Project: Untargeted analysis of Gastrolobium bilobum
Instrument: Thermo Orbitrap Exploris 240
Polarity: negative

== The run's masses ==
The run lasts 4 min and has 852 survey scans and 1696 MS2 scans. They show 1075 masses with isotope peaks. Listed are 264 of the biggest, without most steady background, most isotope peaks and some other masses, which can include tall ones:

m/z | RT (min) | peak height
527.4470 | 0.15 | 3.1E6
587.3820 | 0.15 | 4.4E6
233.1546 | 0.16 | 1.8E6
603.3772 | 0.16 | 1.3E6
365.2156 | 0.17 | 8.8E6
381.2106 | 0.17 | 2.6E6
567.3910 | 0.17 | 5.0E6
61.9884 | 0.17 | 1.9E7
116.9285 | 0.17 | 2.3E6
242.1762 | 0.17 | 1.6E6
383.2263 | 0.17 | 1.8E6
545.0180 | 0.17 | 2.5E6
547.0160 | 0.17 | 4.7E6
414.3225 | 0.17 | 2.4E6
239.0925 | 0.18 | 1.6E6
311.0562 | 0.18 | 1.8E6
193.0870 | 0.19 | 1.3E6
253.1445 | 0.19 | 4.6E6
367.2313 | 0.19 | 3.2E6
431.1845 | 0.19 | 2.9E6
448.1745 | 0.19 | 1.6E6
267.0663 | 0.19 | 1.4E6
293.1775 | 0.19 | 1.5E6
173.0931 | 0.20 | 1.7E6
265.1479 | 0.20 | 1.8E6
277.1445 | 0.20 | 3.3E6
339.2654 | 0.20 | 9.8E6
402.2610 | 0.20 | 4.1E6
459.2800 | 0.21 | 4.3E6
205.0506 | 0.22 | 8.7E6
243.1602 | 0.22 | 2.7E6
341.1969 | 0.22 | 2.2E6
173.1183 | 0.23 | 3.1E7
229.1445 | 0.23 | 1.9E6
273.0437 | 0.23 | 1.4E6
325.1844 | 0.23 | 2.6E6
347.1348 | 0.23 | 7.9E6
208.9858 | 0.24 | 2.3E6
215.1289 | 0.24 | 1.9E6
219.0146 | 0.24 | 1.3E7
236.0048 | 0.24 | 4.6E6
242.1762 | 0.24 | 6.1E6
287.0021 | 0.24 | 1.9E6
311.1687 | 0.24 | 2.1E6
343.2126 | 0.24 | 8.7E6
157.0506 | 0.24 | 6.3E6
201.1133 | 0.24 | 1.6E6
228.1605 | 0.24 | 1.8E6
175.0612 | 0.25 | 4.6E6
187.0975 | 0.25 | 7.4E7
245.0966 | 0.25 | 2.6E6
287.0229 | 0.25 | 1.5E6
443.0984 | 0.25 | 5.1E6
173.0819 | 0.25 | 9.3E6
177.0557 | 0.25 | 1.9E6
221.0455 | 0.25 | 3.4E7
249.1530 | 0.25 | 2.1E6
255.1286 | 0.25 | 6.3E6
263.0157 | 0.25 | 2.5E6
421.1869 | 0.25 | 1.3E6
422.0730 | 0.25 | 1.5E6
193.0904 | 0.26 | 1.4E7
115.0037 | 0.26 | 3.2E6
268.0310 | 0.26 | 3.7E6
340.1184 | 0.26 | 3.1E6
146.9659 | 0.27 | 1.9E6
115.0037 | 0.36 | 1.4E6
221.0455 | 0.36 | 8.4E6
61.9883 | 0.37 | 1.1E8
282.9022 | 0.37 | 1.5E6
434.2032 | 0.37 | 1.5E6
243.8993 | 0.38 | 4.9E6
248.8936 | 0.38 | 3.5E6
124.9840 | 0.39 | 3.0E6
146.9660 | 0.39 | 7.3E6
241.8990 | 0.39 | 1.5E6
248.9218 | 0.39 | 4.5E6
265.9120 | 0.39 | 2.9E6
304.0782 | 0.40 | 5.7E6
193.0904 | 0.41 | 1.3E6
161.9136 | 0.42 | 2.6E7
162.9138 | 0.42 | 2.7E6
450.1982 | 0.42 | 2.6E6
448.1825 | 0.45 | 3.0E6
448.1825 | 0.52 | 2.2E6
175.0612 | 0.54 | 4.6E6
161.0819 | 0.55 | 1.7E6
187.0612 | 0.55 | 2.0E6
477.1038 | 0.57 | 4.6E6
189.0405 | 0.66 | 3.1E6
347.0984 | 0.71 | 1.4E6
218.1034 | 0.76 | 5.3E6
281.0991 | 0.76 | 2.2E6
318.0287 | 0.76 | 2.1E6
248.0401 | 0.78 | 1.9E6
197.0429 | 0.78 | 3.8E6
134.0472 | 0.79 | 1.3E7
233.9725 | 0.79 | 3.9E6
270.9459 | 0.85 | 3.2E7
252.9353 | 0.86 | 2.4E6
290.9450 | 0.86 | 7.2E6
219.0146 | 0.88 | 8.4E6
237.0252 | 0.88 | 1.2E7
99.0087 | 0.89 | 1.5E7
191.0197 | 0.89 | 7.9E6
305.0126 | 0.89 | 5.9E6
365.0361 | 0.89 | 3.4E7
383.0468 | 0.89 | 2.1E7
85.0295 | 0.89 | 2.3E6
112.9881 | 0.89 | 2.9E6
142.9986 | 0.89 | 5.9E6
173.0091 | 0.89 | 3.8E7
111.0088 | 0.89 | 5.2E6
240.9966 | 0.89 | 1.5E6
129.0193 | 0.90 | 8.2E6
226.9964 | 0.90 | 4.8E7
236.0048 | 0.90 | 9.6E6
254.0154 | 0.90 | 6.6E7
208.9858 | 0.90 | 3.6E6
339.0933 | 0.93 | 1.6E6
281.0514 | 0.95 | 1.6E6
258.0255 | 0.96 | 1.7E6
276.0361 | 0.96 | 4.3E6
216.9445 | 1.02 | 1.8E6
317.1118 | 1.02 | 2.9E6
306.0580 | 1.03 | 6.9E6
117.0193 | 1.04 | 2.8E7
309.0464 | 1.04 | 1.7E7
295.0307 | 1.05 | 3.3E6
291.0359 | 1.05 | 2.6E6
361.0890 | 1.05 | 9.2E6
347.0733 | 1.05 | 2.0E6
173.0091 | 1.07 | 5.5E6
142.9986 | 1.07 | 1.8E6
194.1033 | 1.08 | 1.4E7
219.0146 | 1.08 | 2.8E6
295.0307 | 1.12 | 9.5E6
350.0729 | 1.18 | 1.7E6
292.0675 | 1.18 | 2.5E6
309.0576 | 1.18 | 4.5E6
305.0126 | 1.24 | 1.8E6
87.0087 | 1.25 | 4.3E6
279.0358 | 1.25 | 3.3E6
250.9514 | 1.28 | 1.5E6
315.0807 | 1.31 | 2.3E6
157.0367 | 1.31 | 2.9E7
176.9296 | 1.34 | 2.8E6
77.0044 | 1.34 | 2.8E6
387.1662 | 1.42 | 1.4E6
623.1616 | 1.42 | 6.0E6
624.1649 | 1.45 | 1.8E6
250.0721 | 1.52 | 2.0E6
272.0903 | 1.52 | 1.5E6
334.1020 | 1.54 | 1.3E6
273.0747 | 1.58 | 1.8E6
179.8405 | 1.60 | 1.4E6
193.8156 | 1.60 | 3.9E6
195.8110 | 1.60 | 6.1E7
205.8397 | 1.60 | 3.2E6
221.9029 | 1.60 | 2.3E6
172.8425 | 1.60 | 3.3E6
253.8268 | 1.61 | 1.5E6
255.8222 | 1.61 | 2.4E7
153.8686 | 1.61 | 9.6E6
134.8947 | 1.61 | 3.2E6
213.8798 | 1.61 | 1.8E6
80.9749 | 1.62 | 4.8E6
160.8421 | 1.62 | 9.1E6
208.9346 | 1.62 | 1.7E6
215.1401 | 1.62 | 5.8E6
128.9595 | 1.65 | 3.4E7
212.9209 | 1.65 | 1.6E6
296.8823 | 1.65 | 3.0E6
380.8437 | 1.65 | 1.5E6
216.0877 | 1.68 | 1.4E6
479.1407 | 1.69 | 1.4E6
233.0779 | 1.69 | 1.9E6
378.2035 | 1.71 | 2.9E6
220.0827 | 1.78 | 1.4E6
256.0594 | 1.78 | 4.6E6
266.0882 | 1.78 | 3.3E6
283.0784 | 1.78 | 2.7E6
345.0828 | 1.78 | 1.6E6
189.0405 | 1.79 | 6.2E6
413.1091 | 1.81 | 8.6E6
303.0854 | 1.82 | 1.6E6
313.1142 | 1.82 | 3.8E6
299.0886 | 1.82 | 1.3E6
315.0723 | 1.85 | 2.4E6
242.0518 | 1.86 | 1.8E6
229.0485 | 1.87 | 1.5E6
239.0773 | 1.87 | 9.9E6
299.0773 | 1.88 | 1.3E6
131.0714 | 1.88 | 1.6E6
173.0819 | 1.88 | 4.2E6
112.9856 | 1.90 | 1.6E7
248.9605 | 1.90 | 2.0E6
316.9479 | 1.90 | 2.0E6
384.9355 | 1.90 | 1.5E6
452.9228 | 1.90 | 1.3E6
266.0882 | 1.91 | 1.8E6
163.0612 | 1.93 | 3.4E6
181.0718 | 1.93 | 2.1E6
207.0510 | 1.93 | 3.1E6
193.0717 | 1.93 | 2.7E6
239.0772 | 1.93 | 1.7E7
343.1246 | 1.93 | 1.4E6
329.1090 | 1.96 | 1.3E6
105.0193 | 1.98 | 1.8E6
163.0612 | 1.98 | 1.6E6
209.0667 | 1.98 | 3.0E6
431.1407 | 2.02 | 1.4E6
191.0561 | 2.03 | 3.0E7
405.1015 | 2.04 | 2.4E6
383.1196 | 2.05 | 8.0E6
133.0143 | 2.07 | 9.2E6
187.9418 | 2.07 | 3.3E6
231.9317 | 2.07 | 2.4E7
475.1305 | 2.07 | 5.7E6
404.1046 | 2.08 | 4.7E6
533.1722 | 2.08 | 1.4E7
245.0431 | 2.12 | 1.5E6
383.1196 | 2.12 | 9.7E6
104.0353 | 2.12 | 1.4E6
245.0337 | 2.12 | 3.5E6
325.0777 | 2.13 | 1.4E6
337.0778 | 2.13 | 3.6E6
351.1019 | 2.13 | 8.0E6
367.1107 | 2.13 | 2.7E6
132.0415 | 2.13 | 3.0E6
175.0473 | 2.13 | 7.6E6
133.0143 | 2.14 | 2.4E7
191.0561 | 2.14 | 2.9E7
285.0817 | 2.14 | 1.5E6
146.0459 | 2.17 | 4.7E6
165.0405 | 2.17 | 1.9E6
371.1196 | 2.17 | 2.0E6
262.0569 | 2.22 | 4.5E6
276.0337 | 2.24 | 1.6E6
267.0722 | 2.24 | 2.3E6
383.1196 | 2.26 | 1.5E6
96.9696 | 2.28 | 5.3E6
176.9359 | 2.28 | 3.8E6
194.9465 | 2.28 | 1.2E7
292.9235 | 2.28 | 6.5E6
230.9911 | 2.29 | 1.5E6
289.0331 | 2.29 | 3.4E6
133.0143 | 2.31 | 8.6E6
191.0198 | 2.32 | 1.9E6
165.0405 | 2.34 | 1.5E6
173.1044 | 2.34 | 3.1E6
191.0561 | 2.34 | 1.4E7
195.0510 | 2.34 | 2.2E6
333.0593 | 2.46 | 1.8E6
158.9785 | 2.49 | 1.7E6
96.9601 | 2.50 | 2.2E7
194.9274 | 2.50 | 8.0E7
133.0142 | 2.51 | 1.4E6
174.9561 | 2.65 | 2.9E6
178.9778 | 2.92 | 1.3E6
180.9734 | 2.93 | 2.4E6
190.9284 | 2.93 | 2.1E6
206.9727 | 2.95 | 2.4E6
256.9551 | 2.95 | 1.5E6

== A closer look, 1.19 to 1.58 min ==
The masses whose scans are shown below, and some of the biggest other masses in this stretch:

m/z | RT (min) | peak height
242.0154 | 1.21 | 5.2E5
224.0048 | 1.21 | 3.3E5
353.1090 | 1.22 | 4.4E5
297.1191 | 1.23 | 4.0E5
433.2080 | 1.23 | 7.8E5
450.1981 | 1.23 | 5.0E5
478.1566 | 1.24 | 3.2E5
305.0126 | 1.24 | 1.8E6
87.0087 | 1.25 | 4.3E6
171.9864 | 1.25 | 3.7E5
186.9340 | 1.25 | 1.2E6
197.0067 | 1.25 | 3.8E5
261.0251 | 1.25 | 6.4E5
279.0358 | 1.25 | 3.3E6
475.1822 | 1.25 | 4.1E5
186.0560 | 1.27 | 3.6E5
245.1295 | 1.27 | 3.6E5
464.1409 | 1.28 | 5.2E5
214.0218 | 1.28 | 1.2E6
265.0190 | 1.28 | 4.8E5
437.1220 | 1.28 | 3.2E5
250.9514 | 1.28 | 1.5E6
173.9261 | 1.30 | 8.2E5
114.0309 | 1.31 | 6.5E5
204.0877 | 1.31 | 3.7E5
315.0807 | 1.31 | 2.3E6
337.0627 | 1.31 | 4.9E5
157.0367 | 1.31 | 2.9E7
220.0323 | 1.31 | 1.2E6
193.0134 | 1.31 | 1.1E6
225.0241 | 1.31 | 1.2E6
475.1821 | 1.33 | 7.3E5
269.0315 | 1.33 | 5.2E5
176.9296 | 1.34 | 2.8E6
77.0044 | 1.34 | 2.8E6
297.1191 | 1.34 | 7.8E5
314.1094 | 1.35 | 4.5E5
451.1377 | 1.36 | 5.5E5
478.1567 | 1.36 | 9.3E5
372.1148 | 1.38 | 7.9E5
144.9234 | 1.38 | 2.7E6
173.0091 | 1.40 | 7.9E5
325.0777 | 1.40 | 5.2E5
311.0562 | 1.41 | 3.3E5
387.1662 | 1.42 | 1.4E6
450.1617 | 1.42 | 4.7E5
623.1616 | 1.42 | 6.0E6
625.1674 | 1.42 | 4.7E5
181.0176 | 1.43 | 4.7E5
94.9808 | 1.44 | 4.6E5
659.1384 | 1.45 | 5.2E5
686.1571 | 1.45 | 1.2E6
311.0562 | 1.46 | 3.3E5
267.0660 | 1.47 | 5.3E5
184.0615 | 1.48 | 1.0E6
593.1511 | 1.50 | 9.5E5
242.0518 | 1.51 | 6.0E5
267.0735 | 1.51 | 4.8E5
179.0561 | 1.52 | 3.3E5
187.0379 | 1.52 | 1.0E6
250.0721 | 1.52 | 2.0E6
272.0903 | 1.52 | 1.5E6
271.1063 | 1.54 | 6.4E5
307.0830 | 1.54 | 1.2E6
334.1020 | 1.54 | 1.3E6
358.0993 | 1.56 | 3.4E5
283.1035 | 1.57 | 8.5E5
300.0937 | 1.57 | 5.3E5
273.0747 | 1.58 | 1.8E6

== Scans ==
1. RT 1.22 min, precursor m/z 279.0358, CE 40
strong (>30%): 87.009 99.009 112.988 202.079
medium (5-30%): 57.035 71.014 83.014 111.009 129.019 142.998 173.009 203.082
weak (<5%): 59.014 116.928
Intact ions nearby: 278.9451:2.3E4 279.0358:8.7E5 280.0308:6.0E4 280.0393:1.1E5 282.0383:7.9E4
Tentative composition C9H11O10-. This ion alone may not settle the call. (p = 0.81).
Annotated peaks:
- 173.009 = C6H5O6- (C3H6O4 lost)
- 142.998 = C5H3O5- (C4H8O5 lost)
- 129.019 = C5H5O4- (C4H6O6 lost)
- 112.988 = C4HO4- (C5H10O6 lost)
- 111.009 = C5H3O3- (C4H8O7 lost)
- 99.009 = C4H3O3- (C5H8O7 lost)
- 87.009 = C3H3O3- (C6H8O7 lost)
- 83.014 = C4H3O2- (C5H8O8 lost)
- 71.014 = C3H3O2-
- 59.014 = C2H3O2-
- 57.035 = C3H5O-

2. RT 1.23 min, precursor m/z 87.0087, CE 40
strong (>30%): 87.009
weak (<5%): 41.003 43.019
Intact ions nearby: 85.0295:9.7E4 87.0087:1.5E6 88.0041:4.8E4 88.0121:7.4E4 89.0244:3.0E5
Comes out with scan 1, whose fragments include this mass, so it may be a piece broken off in the ion source. From this scan alone: Ion formula C3H3O3-; adduct and structure open. (p = 1.00).
Annotated peaks:
- 87.009 = C3H3O3- (precursor)
- 43.019 = C2H3O- (CO2 lost)
- 41.003 = C2HO- (CH2O2 lost)

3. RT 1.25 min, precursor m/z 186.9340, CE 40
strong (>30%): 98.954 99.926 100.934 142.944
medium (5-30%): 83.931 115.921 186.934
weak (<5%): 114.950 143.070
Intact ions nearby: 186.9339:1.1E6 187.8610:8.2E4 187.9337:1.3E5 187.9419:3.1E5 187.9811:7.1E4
Likely inorganic or metal-containing ion. (p = 0.65)

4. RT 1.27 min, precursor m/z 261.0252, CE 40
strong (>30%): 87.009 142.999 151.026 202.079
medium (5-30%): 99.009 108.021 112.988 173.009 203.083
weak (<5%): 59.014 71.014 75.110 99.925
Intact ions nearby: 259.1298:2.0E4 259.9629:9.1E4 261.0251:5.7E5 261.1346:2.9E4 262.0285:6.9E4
C9H9O9-; most likely C9H10O9 as [M-H]-. No structure assigned. (p = 0.81).
Annotated peaks:
- 173.009 = C6H5O6- (C3H4O3 lost)
- 142.999 = C5H3O5- (C4H6O4 lost)
- 112.988 = C4HO4- (C5H8O5 lost)
- 99.009 = C4H3O3- (C5H6O6 lost)
- 87.009 = C3H3O3- (C6H6O6 lost)

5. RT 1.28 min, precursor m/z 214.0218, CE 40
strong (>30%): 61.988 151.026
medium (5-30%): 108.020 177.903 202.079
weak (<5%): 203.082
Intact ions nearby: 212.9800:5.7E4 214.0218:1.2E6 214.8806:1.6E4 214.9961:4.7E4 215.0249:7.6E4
Tentative composition C5H4N5O5-. (p = 0.78).
Annotated peaks:
- 108.020 = C4H2N3O- (CH2N2O4 lost)

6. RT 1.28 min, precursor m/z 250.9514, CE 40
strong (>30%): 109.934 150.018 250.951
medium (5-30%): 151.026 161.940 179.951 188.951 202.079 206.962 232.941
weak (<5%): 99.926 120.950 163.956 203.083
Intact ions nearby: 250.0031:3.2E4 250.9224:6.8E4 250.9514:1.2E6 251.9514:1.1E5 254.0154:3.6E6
Likely inorganic or metal-containing ion. (p = 0.80)

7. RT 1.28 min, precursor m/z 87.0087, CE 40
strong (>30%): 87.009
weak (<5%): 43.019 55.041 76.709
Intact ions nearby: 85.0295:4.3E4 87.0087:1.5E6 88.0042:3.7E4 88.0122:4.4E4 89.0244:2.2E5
Appears at about the same time as scan 1, which has this ion among its fragments, so it may be a piece formed before the scan. Going by this scan only: Ion formula C3H3O3-; adduct and structure open. (p = 1.00).
Annotated peaks:
- 87.009 = C3H3O3- (precursor)
- 43.019 = C2H3O- (CO2 lost)

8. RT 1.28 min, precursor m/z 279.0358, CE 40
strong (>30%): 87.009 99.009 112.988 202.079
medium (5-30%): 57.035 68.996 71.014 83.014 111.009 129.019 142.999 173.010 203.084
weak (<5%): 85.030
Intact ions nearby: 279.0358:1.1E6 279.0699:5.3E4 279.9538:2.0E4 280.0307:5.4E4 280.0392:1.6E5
Tentative composition C9H11O10-. This ion alone may not settle the call. (p = 0.85).
Annotated peaks:
- 173.010 = C6H5O6- (C3H6O4 lost)
- 142.999 = C5H3O5- (C4H8O5 lost)
- 129.019 = C5H5O4- (C4H6O6 lost)
- 112.988 = C4HO4- (C5H10O6 lost)
- 111.009 = C5H3O3- (C4H8O7 lost)
- 99.009 = C4H3O3- (C5H8O7 lost)
- 87.009 = C3H3O3- (C6H8O7 lost)
- 83.014 = C4H3O2- (C5H8O8 lost)
- 71.014 = C3H3O2-
- 57.035 = C3H5O-

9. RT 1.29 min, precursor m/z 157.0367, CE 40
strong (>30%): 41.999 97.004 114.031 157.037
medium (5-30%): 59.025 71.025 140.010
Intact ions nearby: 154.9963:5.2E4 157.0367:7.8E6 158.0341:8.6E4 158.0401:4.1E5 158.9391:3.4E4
Putatively Allantoin (C4H6N4O3, [M-H]-): NC(=O)NC1NC(=O)NC1=O. Class: Azoles.
Annotated peaks:
- 157.037 = C4H5N4O3- (precursor)
- 140.010 = C4H2N3O3- (NH3 lost)
- 114.031 = C3H4N3O2- (HNCO lost)
- 97.004 = C3HN2O2- (CH4N2O lost)
- 71.025 = C2H3N2O- (C2H2N2O2 lost)
- 41.999 = CNO- cyanate

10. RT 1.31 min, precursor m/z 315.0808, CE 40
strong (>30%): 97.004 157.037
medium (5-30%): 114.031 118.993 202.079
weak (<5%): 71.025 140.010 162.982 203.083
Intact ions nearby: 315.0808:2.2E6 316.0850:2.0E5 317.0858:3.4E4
Appears at about the same time as scan 9, and together they fit one molecule, C4H6N4O3, as [M-H]- there and [2M-H]- here. So this ion is probably C8H11N8O6-.
Annotated peaks:
- 157.037 = C4H5N4O3- (C4H6N4O3 lost)
- 140.010 = C4H2N3O3- (C4H9N5O3 lost)
- 114.031 = C3H4N3O2-
- 97.004 = C3HN2O2-

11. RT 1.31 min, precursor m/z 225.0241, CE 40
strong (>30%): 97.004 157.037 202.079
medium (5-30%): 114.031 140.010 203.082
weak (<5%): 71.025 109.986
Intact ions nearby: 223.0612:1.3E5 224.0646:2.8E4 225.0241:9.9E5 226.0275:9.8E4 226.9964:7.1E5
Elutes with scan 9, and the two masses fit one molecule, C4H6N4O3, as [M-H]- there and [M-H+HCOONa]- here. Likely Allantoin, NC(=O)NC1N=C(O)N=C1O (C4H6N4O3, [M-H+HCOONa]-). (p = 0.86). Class: Azoles. This ion alone may not settle the call.
Annotated peaks:
- 157.037 = C4H5N4O3- (CHNaO2 lost)
- 140.010 = C4H2N3O3- (piece *C(=O)NC1N=C(O)N=C1O)
- 114.031 = C3H4N3O2- (C2H2NNaO3 lost)
- 97.004 = C3HN2O2- (C2H5N2NaO3 lost)
- 71.025 = C2H3N2O- (C3H3N2NaO4 lost)

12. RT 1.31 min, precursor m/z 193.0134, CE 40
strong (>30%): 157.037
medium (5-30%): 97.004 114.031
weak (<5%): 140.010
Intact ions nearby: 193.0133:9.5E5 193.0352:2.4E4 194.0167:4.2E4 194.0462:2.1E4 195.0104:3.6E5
Comes out with scan 9, and the two masses fit one molecule, C4H6N4O3, as [M-H]- there and [M+Cl]- here. Likely Allantoin, NC(=O)NC1N=C(O)N=C1O (C4H6N4O3, [M+Cl]-). (p = 0.86). Class: Azoles. This ion alone may not settle the call.
Annotated peaks:
- 157.037 = C4H5N4O3- (HCl lost)
- 114.031 = C3H4N3O2- (CH2ClNO lost)
- 97.004 = C3HN2O2- (CH5ClN2O lost)

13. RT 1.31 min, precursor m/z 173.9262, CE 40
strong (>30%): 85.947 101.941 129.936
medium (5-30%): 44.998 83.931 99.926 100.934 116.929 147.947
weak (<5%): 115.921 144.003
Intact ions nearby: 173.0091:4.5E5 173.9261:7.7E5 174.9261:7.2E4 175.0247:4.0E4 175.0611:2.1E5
Likely inorganic or metal-containing ion. (p = 0.80)

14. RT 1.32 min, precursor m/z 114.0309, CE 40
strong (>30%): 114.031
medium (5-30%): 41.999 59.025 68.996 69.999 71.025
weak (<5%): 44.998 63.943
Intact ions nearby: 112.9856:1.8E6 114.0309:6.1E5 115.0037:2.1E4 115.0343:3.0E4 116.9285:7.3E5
Comes out with scan 9, whose fragments include this mass, so it may be a piece formed before the scan. Without that clue: Ion formula C3H4N3O2-; adduct and structure open. (p = 0.99).
Annotated peaks:
- 114.031 = C3H4N3O2- (precursor)
- 71.025 = C2H3N2O- (HNCO lost)
- 44.998 = CHO2- (C2H3N3 lost)
- 41.999 = CNO- (C2H4N2O lost)

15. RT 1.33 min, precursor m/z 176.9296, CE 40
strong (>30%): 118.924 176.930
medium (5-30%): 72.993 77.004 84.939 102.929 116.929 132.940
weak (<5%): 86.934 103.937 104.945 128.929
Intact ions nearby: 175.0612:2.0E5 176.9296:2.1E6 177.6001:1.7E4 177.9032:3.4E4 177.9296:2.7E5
Likely inorganic or metal-containing ion. (p = 0.80)

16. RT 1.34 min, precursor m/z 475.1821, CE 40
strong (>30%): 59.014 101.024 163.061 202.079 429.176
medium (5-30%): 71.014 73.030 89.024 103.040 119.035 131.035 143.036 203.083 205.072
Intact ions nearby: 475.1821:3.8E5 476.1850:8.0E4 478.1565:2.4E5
Ion formula C21H31O12-; adduct and structure open. (p = 1.00).
Annotated peaks:
- 429.176 = C20H29O10- (CH2O2 lost)
- 205.072 = C8H13O6-
- 163.061 = C6H11O5-
- 143.036 = C6H7O4-
- 131.035 = C5H7O4-
- 119.035 = C4H7O4-
- 103.040 = C4H7O3-
- 101.024 = C4H5O3-
- 89.024 = C3H5O3-
- 73.030 = C3H5O2-
- 71.014 = C3H3O2-
- 59.014 = C2H3O2-

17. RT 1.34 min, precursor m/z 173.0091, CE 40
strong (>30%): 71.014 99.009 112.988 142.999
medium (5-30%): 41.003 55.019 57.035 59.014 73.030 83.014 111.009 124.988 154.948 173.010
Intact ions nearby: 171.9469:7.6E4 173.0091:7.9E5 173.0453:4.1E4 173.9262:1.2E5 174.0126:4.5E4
[M-H]-, C6H6O6, O=C1OC(C(O)CO)C(=O)C1=O, Dehydroascorbic acid [level 2] Regioisomers cannot be ruled out by MS2. (Lactones).
Annotated peaks:
- 173.010 = C6H5O6- (precursor)
- 142.999 = C5H3O5- (CH2O lost)
- 112.988 = C4HO4- (piece *C1OC(=O)C(=O)C1=O)
- 111.009 = C5H3O3- (CH2O3 lost)
- 99.009 = C4H3O3- (C2H2O3 lost)
- 83.014 = C4H3O2- (C2H2O4 lost)
- 73.030 = C3H5O2- (C3O4 lost)
- 71.014 = C3H3O2- (C3H2O4 lost)
- 59.014 = C2H3O2- acetate or sugar cross-ring ion
- 57.035 = C3H5O- (C3O5 lost)
- 55.019 = C3H3O- (C3H2O5 lost)

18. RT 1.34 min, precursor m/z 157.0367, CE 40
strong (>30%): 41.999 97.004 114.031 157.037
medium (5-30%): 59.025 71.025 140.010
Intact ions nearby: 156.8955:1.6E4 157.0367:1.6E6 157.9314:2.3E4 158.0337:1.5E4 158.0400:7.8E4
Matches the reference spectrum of Allantoin. Formula C4H6N4O3, ion [M-H]-, structure NC(=O)NC1NC(=O)NC1=O.
Annotated peaks:
- 157.037 = C4H5N4O3- (precursor)
- 140.010 = C4H2N3O3- (NH3 lost)
- 114.031 = C3H4N3O2- (HNCO lost)
- 97.004 = C3HN2O2- (CH4N2O lost)
- 71.025 = C2H3N2O- (C2H2N2O2 lost)
- 41.999 = CNO- cyanate

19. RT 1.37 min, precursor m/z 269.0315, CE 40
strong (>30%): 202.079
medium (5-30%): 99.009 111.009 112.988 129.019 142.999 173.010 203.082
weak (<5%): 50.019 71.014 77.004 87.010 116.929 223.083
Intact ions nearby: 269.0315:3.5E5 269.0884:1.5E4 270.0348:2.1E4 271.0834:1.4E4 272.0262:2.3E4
Fragments with one fitting formula: 173.010 C6H5O6-, 142.999 C5H3O5-, 129.019 C5H5O4-, 111.009 C5H3O3-, 99.009 C4H3O3-.

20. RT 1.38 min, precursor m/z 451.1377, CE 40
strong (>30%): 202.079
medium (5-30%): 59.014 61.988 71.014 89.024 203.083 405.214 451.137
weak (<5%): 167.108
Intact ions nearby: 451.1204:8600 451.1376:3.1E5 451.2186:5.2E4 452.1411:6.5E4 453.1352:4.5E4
Fragments with one fitting formula: 89.024 C3H5O3-, 71.014 C3H3O2-, 59.014 C2H3O2-.

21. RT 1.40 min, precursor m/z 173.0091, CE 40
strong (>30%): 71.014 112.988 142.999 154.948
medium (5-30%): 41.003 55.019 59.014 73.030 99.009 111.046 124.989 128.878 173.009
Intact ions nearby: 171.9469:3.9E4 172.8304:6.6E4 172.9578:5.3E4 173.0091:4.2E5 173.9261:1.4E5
Ion formula C6H5O6-; adduct and structure open. (p = 1.00). Class: Lactones.
Annotated peaks:
- 173.009 = C6H5O6- (precursor)
- 142.999 = C5H3O5- (CH2O lost)
- 112.988 = C4HO4- (C2H4O2 lost)
- 99.009 = C4H3O3- (C2H2O3 lost)
- 73.030 = C3H5O2- (C3O4 lost)
- 71.014 = C3H3O2- (C3H2O4 lost)
- 59.014 = C2H3O2- (C4H2O4 lost)
- 55.019 = C3H3O- (C3H2O5 lost)
- 41.003 = C2HO- (C4H4O5 lost)

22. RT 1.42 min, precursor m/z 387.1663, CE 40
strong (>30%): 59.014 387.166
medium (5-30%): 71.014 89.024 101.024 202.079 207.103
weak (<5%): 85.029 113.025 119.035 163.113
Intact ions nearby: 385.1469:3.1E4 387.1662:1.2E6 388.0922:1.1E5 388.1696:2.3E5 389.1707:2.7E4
Ion formula C18H27O9-; adduct and structure open. (p = 1.00). Class: Fatty Acyls.
Annotated peaks:
- 387.166 = C18H27O9- (precursor)
- 207.103 = C12H15O3- (C6H12O6 lost)
- 163.113 = C11H15O-
- 119.035 = C4H7O4-
- 113.025 = C5H5O3-
- 101.024 = C4H5O3-
- 89.024 = C3H5O3-
- 71.014 = C3H3O2-
- 59.014 = C2H3O2-

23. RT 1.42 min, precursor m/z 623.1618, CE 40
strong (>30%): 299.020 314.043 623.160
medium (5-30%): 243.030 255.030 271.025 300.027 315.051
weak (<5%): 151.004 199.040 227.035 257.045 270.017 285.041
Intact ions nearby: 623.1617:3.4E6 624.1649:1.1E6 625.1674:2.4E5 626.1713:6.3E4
Level 2: isorhamnetin-3-O-rutinoside | C28H32O16 | [M-H]- | C1(O)C(O)C(C)OC(OCC2OC(Oc3c(-c4ccc(O)c(OC)c4)oc4cc(O)cc(O)c4c3=O)C(O)C(O)C2O)C1O Alternative with the same formula: Isorhamnetin 3-O-neohesperidoside (COc1cc(-c2oc3cc(O)cc(O)c3c(=O)c2OC2OC(CO)C(O)C(O)C2OC2OC(C)C(O)C(O)C2O)ccc1O).
Annotated peaks:
- 623.160 = C28H31O16- (precursor)
- 315.051 = C16H11O7-
- 314.043 = C16H10O7-•
- 300.027 = C15H8O7-•
- 285.041 = C15H9O6-
- 257.045 = C14H9O5-
- 243.030 = C13H7O5-
- 227.035 = C13H7O4-
- 199.040 = C12H7O3-

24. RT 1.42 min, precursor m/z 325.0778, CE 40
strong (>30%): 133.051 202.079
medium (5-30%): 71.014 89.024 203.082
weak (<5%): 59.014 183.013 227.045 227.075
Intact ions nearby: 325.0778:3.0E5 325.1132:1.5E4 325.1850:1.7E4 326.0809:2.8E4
Fragments with one fitting formula: 133.051 C5H9O4-, 89.024 C3H5O3-, 71.014 C3H3O2-.

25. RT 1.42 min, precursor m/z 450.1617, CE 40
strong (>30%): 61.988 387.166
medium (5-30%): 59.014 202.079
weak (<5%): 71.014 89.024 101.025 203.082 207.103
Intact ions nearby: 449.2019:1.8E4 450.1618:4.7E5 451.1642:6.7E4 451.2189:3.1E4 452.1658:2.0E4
The ion is best explained as C18H28NO12-.
Annotated peaks:
- 207.103 = C12H15O3-
- 59.014 = C2H3O2-

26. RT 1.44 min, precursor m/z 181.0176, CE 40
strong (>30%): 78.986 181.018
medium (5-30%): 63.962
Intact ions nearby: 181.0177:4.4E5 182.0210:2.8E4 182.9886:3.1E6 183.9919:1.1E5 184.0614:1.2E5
C5H9O5S-; most likely C5H10O5S as [M-H]-. No structure assigned. (p = 0.95).
Annotated peaks:
- 181.018 = C5H9O5S- (precursor)
- 78.986 = CH3O2S- (C4H6O3 lost)

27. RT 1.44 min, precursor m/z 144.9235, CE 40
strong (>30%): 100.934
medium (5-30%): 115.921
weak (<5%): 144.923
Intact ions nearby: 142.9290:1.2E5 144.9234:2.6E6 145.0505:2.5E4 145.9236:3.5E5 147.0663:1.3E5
Likely inorganic or metal-containing ion. (p = 0.80)

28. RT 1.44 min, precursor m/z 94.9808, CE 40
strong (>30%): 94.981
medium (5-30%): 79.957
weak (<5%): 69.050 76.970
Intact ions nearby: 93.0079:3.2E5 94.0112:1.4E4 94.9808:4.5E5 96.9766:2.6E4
[M-H]- of CH4O3S; best candidate, uncertain: Methanesulfonic acid, CS(=O)(=O)O. (p = 0.60).
Ranked candidates for CH4O3S [M-H]-:
- Methanesulfonic acid, CS(=O)(=O)O (60%)
- methanesulfinoperoxoic acid, CS(=O)OO (11%)
- something else (29%)
Annotated peaks:
- 94.981 = CH3O3S- (precursor)
- 76.970 = CHO2S- (H2O lost)

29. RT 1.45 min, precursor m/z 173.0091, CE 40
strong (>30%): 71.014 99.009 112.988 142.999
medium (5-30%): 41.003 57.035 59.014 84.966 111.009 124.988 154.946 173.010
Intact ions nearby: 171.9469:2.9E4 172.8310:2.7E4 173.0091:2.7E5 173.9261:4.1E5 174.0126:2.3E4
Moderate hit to Dehydroascorbic acid, O=C1OC(C(O)CO)C(=O)C1=O; C6H6O6 as [M-H]-. The formula is firmer than the structure.
Annotated peaks:
- 173.010 = C6H5O6- (precursor)
- 142.999 = C5H3O5- (CH2O lost)
- 112.988 = C4HO4- (C2H4O2 lost)
- 111.009 = C5H3O3- (CH2O3 lost)
- 99.009 = C4H3O3- (C2H2O3 lost)
- 71.014 = C3H3O2- (C3H2O4 lost)
- 59.014 = C2H3O2- (C4H2O4 lost)
- 57.035 = C3H5O- (C3O5 lost)

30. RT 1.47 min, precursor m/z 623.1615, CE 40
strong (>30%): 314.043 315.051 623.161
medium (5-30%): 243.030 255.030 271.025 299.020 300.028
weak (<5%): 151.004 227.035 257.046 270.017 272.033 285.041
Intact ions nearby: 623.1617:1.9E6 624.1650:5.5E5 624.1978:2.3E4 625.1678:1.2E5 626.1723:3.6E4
isorhamnetin-3-O-rutinoside, C28H32O16, [M-H]-, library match (level 2). SMILES C1(COC2OC(C)C(O)C(O)C2O)OC(Oc2c(-c3ccc(O)c(OC)c3)oc3cc(O)cc(O)c3c2=O)C(O)C(O)C1O Isomers are not excluded. Class: Phenylpropanoids and polyketides / Flavonoids.
Annotated peaks:
- 623.161 = C28H31O16- (precursor)
- 315.051 = C16H11O7-
- 314.043 = C16H10O7-•
- 300.028 = C15H8O7-•
- 285.041 = C15H9O6-
- 257.046 = C14H9O5-
- 243.030 = C13H7O5-
- 227.035 = C13H7O4-

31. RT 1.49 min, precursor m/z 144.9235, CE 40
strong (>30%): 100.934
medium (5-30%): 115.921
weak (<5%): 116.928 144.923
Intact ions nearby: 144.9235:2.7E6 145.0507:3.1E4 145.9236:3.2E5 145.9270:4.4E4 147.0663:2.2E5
Likely inorganic or metal-containing ion. (p = 0.80)

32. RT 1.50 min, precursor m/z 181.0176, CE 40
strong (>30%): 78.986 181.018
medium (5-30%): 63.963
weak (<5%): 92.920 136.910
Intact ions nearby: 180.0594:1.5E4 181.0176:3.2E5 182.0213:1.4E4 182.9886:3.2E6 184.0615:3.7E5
C5H9O5S-; most likely C5H10O5S as [M-H]-. No structure assigned. (p = 0.95).
Annotated peaks:
- 181.018 = C5H9O5S- (precursor)
- 78.986 = CH3O2S- (C4H6O3 lost)

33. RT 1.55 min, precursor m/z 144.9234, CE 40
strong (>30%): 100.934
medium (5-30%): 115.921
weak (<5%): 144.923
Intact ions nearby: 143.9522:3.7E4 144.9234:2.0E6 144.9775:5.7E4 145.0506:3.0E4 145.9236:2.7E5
Likely inorganic or metal-containing ion. (p = 0.80)

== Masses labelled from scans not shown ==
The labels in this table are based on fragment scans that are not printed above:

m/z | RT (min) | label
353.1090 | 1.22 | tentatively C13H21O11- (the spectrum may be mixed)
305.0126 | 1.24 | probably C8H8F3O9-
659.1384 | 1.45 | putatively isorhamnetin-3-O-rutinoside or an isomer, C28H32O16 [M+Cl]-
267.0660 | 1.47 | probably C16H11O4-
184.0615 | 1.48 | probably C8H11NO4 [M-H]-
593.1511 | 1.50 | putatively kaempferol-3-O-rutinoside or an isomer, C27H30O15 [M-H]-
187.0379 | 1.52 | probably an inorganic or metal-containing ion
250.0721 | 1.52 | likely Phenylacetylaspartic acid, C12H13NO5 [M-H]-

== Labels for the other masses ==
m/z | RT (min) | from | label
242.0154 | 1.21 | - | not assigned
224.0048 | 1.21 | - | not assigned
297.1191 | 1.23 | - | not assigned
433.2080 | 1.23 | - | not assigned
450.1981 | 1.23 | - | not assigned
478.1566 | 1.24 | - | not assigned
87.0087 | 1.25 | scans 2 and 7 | C3H3O3-
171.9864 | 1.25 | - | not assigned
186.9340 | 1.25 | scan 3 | probably an inorganic or metal-containing ion
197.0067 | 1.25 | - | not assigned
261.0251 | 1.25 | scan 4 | probably C9H10O9 [M-H]-
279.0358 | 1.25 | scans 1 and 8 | tentatively C9H11O10-
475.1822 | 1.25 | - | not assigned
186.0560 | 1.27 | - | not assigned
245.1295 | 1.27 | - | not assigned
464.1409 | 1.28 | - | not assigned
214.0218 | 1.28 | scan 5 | tentatively C5H4N5O5-
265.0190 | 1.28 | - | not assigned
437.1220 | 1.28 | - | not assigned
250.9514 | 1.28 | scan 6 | probably an inorganic or metal-containing ion
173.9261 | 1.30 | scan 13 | probably an inorganic or metal-containing ion
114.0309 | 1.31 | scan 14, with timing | C3H4N3O2-, probably an in-source fragment of the molecule that gives 157.0367 (putatively Allantoin)
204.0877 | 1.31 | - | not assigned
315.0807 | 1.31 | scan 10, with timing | probably [2M-H]- of the molecule that gives 157.0367 (putatively Allantoin)
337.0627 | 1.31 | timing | probably [2M+Na-2H]- of the molecule that gives 157.0367 (putatively Allantoin)
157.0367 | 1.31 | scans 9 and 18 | putatively Allantoin, C4H6N4O3 [M-H]-
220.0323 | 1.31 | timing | probably [M+NO3]- of the molecule that gives 157.0367 (putatively Allantoin)
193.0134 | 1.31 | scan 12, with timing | probably [M+Cl]- of the molecule that gives 157.0367 (putatively Allantoin)
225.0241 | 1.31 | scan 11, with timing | probably [M-H+HCOONa]- of the molecule that gives 157.0367 (putatively Allantoin)
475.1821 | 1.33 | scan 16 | C21H31O12-
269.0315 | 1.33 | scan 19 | not assigned
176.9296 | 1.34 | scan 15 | probably an inorganic or metal-containing ion
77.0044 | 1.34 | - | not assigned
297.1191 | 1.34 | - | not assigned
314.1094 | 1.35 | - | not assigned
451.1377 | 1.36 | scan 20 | not assigned
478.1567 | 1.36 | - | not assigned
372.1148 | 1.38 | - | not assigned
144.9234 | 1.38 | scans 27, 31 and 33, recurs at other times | probably an inorganic or metal-containing ion (perhaps background, or a peak's tail)
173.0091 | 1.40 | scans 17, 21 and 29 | putatively Dehydroascorbic acid, C6H6O6 [M-H]-
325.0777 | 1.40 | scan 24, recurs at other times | not assigned (perhaps background, or a peak's tail)
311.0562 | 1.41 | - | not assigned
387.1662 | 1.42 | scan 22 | C18H27O9-
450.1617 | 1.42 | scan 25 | C18H28NO12-
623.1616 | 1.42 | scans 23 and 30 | putatively isorhamnetin-3-O-rutinoside or an isomer, C28H32O16 [M-H]-
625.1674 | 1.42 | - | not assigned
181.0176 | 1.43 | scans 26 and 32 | probably C5H10O5S [M-H]-
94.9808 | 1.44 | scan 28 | tentatively Methanesulfonic acid, CH4O3S [M-H]-, usually a lab contaminant
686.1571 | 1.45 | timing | probably [M+NO3]- of the molecule that gives 659.1384 (putatively isorhamnetin-3-O-rutinoside or an isomer)
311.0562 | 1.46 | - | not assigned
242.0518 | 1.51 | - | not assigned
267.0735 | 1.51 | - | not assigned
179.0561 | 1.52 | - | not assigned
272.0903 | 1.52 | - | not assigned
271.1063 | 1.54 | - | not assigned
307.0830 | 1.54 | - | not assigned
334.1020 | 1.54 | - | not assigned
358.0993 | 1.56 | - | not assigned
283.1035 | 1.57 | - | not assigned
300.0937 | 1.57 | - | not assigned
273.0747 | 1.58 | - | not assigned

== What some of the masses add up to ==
- At 1.31 min, 7 masses probably come from one molecule, putatively Allantoin (C4H6N4O3): 157.0367 [M-H]-, 193.0134 [M+Cl]-, 220.0323 [M+NO3]-, 225.0241 [M-H+HCOONa]-, 315.0807 [2M-H]-, 337.0627 [2M+Na-2H]- and 114.0309 fragment.
- At 1.45 min, 2 masses probably come from one molecule, putatively isorhamnetin-3-O-rutinoside or an isomer (C28H32O16): 659.1384 [M+Cl]- and 686.1571 [M+NO3]-.